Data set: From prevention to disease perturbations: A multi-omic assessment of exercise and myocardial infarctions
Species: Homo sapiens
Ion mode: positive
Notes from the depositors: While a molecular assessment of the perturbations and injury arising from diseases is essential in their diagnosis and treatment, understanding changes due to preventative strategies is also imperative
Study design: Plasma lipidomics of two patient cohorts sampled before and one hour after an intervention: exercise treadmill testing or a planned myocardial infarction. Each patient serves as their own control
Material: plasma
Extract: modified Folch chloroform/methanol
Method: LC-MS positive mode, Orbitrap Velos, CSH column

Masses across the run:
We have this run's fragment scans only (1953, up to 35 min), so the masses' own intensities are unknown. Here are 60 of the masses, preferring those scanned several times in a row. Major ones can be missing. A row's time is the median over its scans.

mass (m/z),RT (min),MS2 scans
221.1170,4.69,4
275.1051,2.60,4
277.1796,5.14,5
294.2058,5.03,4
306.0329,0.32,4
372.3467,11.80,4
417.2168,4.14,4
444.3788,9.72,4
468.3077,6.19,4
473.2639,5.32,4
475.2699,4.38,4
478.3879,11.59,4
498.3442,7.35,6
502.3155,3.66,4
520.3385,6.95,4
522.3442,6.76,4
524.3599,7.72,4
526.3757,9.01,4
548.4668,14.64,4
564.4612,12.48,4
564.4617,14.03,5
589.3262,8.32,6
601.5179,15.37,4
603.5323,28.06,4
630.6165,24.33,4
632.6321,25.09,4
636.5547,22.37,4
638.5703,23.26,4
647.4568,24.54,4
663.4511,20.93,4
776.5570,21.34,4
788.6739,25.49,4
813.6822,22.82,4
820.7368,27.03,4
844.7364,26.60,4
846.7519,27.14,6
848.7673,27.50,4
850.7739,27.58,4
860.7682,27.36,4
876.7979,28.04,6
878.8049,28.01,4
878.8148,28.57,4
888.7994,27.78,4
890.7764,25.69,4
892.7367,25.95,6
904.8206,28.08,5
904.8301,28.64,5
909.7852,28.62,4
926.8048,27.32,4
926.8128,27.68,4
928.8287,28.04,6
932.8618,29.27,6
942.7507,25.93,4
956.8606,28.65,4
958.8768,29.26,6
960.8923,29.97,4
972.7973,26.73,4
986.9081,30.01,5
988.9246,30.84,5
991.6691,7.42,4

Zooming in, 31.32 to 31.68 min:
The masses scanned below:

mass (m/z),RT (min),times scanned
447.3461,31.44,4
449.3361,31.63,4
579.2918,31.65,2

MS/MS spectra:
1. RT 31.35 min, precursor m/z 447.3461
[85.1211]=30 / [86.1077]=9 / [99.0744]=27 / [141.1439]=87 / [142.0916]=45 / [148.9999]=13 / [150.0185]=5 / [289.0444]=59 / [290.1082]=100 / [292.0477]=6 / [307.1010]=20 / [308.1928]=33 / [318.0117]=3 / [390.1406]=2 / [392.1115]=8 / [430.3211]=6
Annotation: Tentative composition C28H47O4+. This scan alone may not settle the call. Much of the strong signal is not assigned to this ion.

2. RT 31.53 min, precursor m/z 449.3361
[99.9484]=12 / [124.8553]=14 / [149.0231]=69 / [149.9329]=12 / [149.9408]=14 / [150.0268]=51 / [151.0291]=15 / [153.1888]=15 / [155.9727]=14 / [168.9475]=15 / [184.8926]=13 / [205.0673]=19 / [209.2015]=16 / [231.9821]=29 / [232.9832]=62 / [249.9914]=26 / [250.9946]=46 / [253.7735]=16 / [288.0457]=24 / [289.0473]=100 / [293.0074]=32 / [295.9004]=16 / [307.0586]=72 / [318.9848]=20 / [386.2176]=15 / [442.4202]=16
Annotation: Tentative composition C26H45N2O4+. This scan alone may not settle the call.

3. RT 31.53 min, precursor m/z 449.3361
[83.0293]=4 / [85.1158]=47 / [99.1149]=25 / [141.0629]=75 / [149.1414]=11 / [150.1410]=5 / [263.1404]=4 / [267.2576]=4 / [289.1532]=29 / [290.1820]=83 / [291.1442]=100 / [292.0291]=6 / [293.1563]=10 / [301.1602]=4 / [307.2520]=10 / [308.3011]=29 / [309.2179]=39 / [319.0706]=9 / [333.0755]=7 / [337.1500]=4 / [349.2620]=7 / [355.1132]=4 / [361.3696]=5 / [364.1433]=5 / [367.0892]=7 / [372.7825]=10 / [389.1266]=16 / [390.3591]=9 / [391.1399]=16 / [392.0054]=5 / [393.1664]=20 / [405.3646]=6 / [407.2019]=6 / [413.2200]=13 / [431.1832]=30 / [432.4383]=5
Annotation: Tentative composition C26H45N2O4+. This scan alone may not settle the call. Much of the strong signal is not assigned to this ion.

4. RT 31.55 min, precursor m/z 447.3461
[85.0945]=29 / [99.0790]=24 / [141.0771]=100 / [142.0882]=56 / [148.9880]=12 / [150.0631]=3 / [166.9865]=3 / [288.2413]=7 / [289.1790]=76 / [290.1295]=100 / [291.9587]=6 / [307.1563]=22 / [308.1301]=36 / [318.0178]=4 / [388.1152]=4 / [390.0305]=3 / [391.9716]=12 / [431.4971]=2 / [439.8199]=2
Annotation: Tentative composition C28H47O4+. Much of the strong signal is not assigned to this ion.

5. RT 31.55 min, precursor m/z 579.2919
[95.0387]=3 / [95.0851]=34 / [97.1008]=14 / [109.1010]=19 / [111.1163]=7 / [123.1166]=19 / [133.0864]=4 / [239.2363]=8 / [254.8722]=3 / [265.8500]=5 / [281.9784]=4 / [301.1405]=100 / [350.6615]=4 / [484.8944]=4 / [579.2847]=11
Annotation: Tentative composition C32H44NaO8+.
Assigned peaks: m/z 95.0851 C7H11+ | m/z 97.1008 C7H13+ | m/z 109.1010 C8H13+ | m/z 111.1163 C8H15+ | m/z 123.1166 C9H15+ | m/z 239.2363 C16H31O+ | m/z 301.1405 C16H22NaO4+

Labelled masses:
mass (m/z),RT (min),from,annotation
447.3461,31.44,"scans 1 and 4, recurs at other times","tentatively C28H47O4+ (the spectrum may be mixed) (perhaps background, or a peak's tail)"
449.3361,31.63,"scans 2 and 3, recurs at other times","tentatively C26H45N2O4+ (perhaps background, or a peak's tail)"
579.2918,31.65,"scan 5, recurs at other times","tentatively C32H44NaO8+ (perhaps background, or a peak's tail)"